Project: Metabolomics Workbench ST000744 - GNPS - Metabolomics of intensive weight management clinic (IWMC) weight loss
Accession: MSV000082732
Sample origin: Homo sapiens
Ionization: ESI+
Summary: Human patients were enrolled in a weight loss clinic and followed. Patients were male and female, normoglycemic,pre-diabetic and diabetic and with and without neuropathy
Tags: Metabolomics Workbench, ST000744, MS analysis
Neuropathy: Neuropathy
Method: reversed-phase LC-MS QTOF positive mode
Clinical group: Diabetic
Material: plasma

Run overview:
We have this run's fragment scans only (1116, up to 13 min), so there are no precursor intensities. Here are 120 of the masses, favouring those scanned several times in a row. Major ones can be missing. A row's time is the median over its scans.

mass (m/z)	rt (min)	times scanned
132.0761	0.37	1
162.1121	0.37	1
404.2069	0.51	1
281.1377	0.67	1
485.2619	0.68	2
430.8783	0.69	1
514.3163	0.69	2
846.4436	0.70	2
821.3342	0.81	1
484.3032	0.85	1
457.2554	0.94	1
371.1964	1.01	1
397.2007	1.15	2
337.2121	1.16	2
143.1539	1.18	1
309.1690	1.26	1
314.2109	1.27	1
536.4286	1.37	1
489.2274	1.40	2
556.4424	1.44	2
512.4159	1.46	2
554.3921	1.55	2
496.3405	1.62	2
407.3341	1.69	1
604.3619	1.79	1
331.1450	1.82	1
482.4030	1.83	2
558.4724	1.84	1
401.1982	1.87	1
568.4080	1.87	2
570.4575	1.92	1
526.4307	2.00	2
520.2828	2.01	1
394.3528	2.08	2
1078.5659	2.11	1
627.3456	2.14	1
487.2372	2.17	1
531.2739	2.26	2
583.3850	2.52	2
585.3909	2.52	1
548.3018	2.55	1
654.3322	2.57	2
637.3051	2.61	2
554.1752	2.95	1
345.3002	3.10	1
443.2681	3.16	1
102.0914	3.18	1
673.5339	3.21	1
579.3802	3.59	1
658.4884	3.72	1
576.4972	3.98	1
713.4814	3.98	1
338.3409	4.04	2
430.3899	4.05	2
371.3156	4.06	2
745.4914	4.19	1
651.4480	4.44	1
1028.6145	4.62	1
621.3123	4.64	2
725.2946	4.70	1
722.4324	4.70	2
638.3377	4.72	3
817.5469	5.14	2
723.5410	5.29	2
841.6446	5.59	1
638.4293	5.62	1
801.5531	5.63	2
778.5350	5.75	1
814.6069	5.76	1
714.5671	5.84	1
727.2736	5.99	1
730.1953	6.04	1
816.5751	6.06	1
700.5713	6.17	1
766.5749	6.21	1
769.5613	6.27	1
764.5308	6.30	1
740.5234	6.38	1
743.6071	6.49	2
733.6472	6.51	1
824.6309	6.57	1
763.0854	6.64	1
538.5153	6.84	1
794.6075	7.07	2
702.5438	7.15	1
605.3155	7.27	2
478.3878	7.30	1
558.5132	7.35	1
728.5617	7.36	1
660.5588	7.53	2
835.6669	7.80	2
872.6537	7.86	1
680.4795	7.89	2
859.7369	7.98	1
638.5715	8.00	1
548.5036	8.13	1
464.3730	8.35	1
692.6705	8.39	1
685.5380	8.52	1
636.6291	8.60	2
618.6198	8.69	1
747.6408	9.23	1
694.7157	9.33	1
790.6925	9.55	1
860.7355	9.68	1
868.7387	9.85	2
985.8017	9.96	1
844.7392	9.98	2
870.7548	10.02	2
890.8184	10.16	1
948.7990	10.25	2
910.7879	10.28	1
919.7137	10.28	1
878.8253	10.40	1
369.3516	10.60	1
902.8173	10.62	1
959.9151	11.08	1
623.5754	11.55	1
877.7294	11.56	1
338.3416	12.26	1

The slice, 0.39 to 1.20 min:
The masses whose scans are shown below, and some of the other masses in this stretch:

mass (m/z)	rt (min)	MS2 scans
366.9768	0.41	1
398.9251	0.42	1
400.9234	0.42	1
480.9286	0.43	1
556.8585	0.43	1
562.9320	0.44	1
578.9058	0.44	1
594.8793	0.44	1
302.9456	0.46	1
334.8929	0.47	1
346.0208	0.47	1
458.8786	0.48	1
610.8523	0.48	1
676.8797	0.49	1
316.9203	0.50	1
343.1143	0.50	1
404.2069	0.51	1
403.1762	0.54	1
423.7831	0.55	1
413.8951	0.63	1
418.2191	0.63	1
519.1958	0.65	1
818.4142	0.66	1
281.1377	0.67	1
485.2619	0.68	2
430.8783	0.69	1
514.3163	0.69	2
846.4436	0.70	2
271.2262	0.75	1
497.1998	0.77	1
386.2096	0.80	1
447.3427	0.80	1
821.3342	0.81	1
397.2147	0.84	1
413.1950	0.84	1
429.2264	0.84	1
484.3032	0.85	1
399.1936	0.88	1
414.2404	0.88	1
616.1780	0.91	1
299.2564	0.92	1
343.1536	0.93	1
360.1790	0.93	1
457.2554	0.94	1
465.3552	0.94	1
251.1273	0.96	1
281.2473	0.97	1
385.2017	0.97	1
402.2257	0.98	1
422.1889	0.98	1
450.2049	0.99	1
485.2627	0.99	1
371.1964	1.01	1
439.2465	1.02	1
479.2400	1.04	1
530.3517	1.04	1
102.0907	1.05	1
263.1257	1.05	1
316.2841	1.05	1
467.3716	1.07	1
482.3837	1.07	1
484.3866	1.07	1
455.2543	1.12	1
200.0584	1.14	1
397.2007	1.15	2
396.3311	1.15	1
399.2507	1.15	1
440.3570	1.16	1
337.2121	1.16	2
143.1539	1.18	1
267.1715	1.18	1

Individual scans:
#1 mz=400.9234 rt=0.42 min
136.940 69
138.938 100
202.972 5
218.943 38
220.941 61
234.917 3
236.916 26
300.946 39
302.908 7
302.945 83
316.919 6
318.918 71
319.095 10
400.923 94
Likely inorganic or metal-containing ion. Confidence 0.80.

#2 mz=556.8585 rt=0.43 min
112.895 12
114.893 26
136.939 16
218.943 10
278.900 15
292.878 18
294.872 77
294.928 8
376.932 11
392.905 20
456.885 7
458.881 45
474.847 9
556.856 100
Likely inorganic or metal-containing ion. Confidence 0.80.

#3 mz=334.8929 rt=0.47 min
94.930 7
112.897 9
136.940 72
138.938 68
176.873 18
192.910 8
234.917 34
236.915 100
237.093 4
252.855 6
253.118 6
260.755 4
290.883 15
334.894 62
Likely inorganic or metal-containing ion. Confidence 0.80.

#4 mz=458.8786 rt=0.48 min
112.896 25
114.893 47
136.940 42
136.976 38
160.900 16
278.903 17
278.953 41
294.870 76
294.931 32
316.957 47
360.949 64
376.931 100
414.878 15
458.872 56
Likely inorganic or metal-containing ion. Confidence 0.80.

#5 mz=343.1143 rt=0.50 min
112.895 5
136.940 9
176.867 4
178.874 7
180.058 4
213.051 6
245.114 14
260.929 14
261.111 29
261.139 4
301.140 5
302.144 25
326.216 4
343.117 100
Best ion formula, uncertain: C17H20NaO6+.

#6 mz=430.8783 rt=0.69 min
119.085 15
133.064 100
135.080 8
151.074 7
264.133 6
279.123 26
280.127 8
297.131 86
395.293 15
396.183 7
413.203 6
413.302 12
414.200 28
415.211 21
Small ions: 135.080 C9H11O+, 119.085 C9H11+. No confident formula. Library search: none.

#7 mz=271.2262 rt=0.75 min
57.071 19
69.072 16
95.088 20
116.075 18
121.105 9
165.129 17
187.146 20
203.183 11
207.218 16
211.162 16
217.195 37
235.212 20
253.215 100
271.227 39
The ion is C16H31O3+.

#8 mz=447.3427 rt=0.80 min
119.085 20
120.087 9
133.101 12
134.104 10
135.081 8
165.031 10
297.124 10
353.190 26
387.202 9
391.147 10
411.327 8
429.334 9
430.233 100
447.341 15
Small ions: 135.081 C9H11O+, 133.101 C10H13+, 119.085 C9H11+. No confident formula. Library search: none.

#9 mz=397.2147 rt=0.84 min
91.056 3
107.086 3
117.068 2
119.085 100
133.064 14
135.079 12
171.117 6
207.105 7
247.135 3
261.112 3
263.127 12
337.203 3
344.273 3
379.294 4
Small ions: 171.117 C13H15+, 119.085 C9H11+. No confident formula. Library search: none.

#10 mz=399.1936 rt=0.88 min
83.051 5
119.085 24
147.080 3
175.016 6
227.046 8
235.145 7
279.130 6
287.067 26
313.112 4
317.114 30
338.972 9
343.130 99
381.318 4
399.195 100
Mass differences fit C4H8 to 343.130. Small ions: 119.085 C9H11+. No confident formula. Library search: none.

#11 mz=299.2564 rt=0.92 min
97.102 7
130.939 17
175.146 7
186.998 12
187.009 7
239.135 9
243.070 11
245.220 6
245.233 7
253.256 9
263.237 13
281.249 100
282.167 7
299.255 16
The ion is C18H35O3+. This scan alone may not settle the call.

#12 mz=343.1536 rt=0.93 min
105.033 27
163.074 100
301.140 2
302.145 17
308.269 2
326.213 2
Tentatively Di(propylene glycol) dibenzoate, CC(COCC(C)OC(=O)c1ccccc1)OC(=O)c1ccccc1 (C20H22O5, [M+H]+). Confidence 0.69. Likely class: Benzene and substituted derivatives.
Possible structures for C20H22O5 [M+H]+ (probability):
- Di(propylene glycol) dibenzoate, CC(COCC(C)OC(=O)c1ccccc1)OC(=O)c1ccccc1 0.69
- 2-(2-benzoyloxypropoxy)propyl benzoate, CC(COC(=O)c1ccccc1)OCC(C)OC(=O)c1ccccc1 0.09
- 3-(3-benzoyloxypropoxy)propyl benzoate, O=C(OCCCOCCCOC(=O)c1ccccc1)c1ccccc1 0.08
- 2-(1-benzoyloxypropan-2-yloxy)propyl benzoate, CC(COC(=O)c1ccccc1)OC(C)COC(=O)c1ccccc1 0.08
- none of these 0.06
Assigned peaks:
- m/z 105.033 C7H5O+
- m/z 163.074 C10H11O2+ (loss of C10H12O3)

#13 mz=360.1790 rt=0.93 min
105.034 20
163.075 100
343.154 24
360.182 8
Appears at about the same time as scan 12, and together they fit one molecule, C20H22O5, as [M+H]+ there and [M+NH4]+ here. Tentatively Di(propylene glycol) dibenzoate, CC(COCC(C)OC(=O)c1ccccc1)OC(=O)c1ccccc1 or a related isomer (C20H22O5, [M+NH4]+). Confidence 0.58.
Possible structures for C20H22O5 [M+NH4]+ (probability):
- Di(propylene glycol) dibenzoate, CC(COCC(C)OC(=O)c1ccccc1)OC(=O)c1ccccc1 0.40
- 3-(3-benzoyloxypropoxy)propyl benzoate, O=C(OCCCOCCCOC(=O)c1ccccc1)c1ccccc1 0.08
- 2-(2-benzoyloxypropoxy)propyl benzoate, CC(COC(=O)c1ccccc1)OCC(C)OC(=O)c1ccccc1 0.04
- 2-(1-benzoyloxypropan-2-yloxy)propyl benzoate, CC(COC(=O)c1ccccc1)OC(C)COC(=O)c1ccccc1 0.03
- none of these 0.45
Assigned peaks:
- m/z 105.034 C7H5O+
- m/z 163.075 C10H11O2+ (loss of C10H15NO3)
- m/z 343.154 C20H23O5+ (loss of NH3)
- m/z 360.182 precursor

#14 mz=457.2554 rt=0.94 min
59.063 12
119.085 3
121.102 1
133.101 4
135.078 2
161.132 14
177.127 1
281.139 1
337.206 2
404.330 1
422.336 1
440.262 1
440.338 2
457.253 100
Small ions: 161.132 C12H17+, 133.101 C10H13+, 121.102 C9H13+, 119.085 C9H11+. No confident formula. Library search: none.

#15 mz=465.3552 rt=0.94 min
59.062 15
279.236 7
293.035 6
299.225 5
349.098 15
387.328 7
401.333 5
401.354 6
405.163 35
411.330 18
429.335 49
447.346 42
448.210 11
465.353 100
Best ion formula, uncertain: C28H49O5+. This scan alone may not settle the call.

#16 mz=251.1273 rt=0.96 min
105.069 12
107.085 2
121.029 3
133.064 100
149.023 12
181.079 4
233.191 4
Ion C14H19O4+, likely [M+H]+ of C14H18O4; structure open. Confidence 0.80. Likely class: Benzene and substituted derivatives.
Assigned peaks:
- m/z 105.069 C8H9+ (loss of C6H10O4)
- m/z 133.064 C9H9O+ (loss of C5H10O3)
- m/z 149.023 C8H5O3+ (loss of C6H14O)

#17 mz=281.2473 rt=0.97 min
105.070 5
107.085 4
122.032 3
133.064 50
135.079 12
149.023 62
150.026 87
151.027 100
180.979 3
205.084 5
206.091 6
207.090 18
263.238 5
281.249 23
Best ion formula, uncertain: C18H33O2+. This ion alone may not settle the call. Some main peaks are unassigned, so the spectrum may be mixed.

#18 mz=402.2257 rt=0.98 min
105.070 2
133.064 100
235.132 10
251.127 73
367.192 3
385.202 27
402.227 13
Best ion formula, uncertain: C23H32NO5+. Confidence 0.67.
Assigned peaks:
- m/z 133.064 C9H9O+
- m/z 235.132 C14H19O3+ (loss of C9H13NO2)
- m/z 251.127 C14H19O4+ (loss of C9H13NO)
- m/z 385.202 C23H29O5+ (loss of NH3)
- m/z 402.227 precursor

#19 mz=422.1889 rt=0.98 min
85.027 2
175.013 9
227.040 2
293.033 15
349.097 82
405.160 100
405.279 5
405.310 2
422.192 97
Mass differences fit NH3 to 405.160. Formula candidates: C21H26F2N3O4+, score 0.20. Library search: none.

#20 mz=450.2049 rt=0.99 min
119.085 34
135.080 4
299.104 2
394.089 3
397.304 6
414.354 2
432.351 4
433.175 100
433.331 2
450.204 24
Small ions: 119.085 C9H11+. Formula candidates: C22H29FN3O6+, score 0.14; C25H28N3O5+, score 0.14. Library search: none.

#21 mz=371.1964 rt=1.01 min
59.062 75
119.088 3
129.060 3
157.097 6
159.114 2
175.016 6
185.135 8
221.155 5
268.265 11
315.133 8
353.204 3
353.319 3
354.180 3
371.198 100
Best ion formula, uncertain: C21H27N2O4+. This ion alone may not settle the call.

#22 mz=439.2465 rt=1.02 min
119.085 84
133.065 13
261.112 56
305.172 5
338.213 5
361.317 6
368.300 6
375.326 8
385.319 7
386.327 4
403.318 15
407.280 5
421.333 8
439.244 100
Formula candidates: C27H35O5+, score 0.77. Under C27H35O5+: peaks explained: 305.172 C18H25O4+, 261.112 C15H17O4+, 133.065 C9H9O+, 119.085 C9H11+. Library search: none.

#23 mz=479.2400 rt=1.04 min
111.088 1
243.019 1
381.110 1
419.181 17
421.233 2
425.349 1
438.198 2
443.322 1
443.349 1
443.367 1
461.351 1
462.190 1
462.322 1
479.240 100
Formula candidates: C22H40O9P+, score 0.17. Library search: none.

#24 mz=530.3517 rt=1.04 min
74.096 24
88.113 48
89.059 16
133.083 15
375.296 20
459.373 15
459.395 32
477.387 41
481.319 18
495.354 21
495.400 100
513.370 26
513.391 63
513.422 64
Small ions: 89.059 C4H9O2+, 88.113 C5H14N+, 74.096 C4H12N+. Possible markers: 89.059 (polyethylene glycol unit). No confident formula. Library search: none.

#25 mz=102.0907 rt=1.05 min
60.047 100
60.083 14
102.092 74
Best ion formula, uncertain: C5H12NO+.

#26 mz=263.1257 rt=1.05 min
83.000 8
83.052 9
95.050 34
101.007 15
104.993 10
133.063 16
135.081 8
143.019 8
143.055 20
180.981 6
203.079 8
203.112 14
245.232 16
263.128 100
Small ions: 135.081 C9H11O+, 95.050 C6H7O+. No confident formula. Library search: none.

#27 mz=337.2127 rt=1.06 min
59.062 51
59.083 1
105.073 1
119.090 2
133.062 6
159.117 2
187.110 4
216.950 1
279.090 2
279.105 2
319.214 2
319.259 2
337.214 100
Best ion formula, uncertain: C18H34KO3+. This ion alone may not settle the call.

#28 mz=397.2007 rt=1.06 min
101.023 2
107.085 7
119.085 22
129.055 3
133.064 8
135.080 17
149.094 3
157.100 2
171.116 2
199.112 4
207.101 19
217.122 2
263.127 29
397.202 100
Best ion formula, uncertain: C24H29O5+. Confidence 0.58.
Possible structures for C24H30O6 [M+H-H2O]+ (probability):
- Dimethyldibenzylidene sorbitol, Cc1ccc(C2OC3COC(c4ccc(C)c(C)c4)OC3C(C(O)CO)O2)cc1C 0.10
- Cc1cc(C)cc(C2OC3COC(c4cc(C)cc(C)c4)OC3C(C(O)CO)O2)c1 0.03
- none of these 0.87
Assigned peaks:
- m/z 101.023 C4H5O3+
- m/z 107.085 C8H11+
- m/z 119.085 C9H11+
- m/z 129.055 C6H9O3+
- m/z 133.064 C9H9O+
- m/z 135.080 C9H11O+
- m/z 157.100 C12H13+
- m/z 171.116 C13H15+
- m/z 199.112 C14H15O+ (loss of C10H14O4)
- m/z 207.101 C12H15O3+ (loss of C12H14O2)
- m/z 217.122 C14H17O2+ (loss of C10H12O3)
- m/z 263.127 C15H19O4+ (loss of C9H10O)
- m/z 397.202 precursor

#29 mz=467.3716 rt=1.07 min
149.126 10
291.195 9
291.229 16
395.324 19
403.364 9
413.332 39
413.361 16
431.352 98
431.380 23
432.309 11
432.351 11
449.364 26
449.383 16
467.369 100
Best ion formula, uncertain: C28H51O5+. Confidence 0.60.
Assigned peaks:
- m/z 413.361 C25H49O4+ (loss of C3H2O)
- m/z 431.352 C28H47O3+ (loss of 2 H2O)
- m/z 449.364 C28H49O4+ (loss of H2O)
- m/z 467.369 precursor

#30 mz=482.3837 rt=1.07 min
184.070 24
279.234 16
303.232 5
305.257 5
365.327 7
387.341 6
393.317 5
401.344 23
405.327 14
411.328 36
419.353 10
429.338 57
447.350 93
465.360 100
Ion C28H52NO5+, likely [M+NH4]+ of C28H48O5; structure open. Confidence 0.81.
Assigned peaks:
- m/z 393.317 C28H41O+
- m/z 411.328 C28H43O2+
- m/z 419.353 C27H47O3+ (loss of CH5NO2)
- m/z 429.338 C28H45O3+ (loss of 2 H2O + NH3)
- m/z 465.360 C28H49O5+ (loss of NH3)

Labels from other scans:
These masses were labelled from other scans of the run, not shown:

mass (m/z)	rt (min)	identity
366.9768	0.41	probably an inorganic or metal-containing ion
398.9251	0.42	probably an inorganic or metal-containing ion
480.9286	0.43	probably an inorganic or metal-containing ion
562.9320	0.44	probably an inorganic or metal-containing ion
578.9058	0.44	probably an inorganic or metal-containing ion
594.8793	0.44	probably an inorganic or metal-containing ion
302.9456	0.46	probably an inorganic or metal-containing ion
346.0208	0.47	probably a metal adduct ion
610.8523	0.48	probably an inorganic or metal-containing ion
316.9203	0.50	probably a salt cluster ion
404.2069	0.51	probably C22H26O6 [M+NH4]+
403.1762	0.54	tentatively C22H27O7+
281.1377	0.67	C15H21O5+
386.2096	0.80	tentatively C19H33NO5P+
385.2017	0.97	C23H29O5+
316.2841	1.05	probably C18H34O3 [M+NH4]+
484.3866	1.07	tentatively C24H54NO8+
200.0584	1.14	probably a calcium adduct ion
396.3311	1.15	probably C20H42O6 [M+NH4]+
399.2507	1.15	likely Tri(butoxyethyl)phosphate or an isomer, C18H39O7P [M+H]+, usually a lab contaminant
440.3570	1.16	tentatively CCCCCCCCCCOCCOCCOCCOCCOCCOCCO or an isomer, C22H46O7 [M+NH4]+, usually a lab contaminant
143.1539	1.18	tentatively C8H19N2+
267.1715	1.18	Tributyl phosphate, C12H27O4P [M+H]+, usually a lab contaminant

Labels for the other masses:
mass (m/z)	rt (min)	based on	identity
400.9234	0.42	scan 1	probably an inorganic or metal-containing ion
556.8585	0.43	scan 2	probably an inorganic or metal-containing ion
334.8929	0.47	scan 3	probably an inorganic or metal-containing ion
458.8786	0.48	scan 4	probably an inorganic or metal-containing ion
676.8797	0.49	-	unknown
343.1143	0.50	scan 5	tentatively C17H20NaO6+
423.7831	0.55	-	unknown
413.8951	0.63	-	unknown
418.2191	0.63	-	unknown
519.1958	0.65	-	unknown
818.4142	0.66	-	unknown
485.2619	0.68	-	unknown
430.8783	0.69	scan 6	unknown
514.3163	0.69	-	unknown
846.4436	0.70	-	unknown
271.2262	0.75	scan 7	probably C16H31O3+
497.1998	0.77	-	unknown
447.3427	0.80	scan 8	unknown
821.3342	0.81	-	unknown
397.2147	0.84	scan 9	unknown
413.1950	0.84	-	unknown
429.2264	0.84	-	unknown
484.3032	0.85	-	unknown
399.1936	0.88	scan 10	unknown
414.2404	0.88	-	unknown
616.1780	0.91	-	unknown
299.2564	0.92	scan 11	probably C18H35O3+
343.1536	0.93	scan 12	tentatively Di(propylene glycol) dibenzoate, C20H22O5 [M+H]+, usually a lab contaminant
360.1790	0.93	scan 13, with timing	probably [M+NH4]+ of the molecule that gives 343.1536 (tentatively Di(propylene glycol) dibenzoate), usually a lab contaminant
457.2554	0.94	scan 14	unknown
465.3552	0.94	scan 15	tentatively C28H49O5+
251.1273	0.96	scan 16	probably C14H18O4 [M+H]+
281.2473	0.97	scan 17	tentatively C18H33O2+ (the spectrum may be mixed)
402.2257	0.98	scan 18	tentatively C23H32NO5+
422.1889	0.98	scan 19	unknown
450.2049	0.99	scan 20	unknown
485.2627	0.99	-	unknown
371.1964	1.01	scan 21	tentatively C21H27N2O4+
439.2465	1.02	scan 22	unknown
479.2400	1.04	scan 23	unknown
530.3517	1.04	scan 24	unknown
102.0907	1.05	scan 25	tentatively C5H12NO+
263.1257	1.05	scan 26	unknown
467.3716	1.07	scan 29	tentatively C28H51O5+
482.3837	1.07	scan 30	probably C28H48O5 [M+NH4]+
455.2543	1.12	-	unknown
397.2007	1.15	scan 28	tentatively C24H29O5+
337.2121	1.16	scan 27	tentatively C18H34KO3+

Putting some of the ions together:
- At 0.93 min, 2 masses probably come from one molecule, tentatively Di(propylene glycol) dibenzoate (C20H22O5), usually a lab contaminant: 343.1536 [M+H]+ and 360.1790 [M+NH4]+.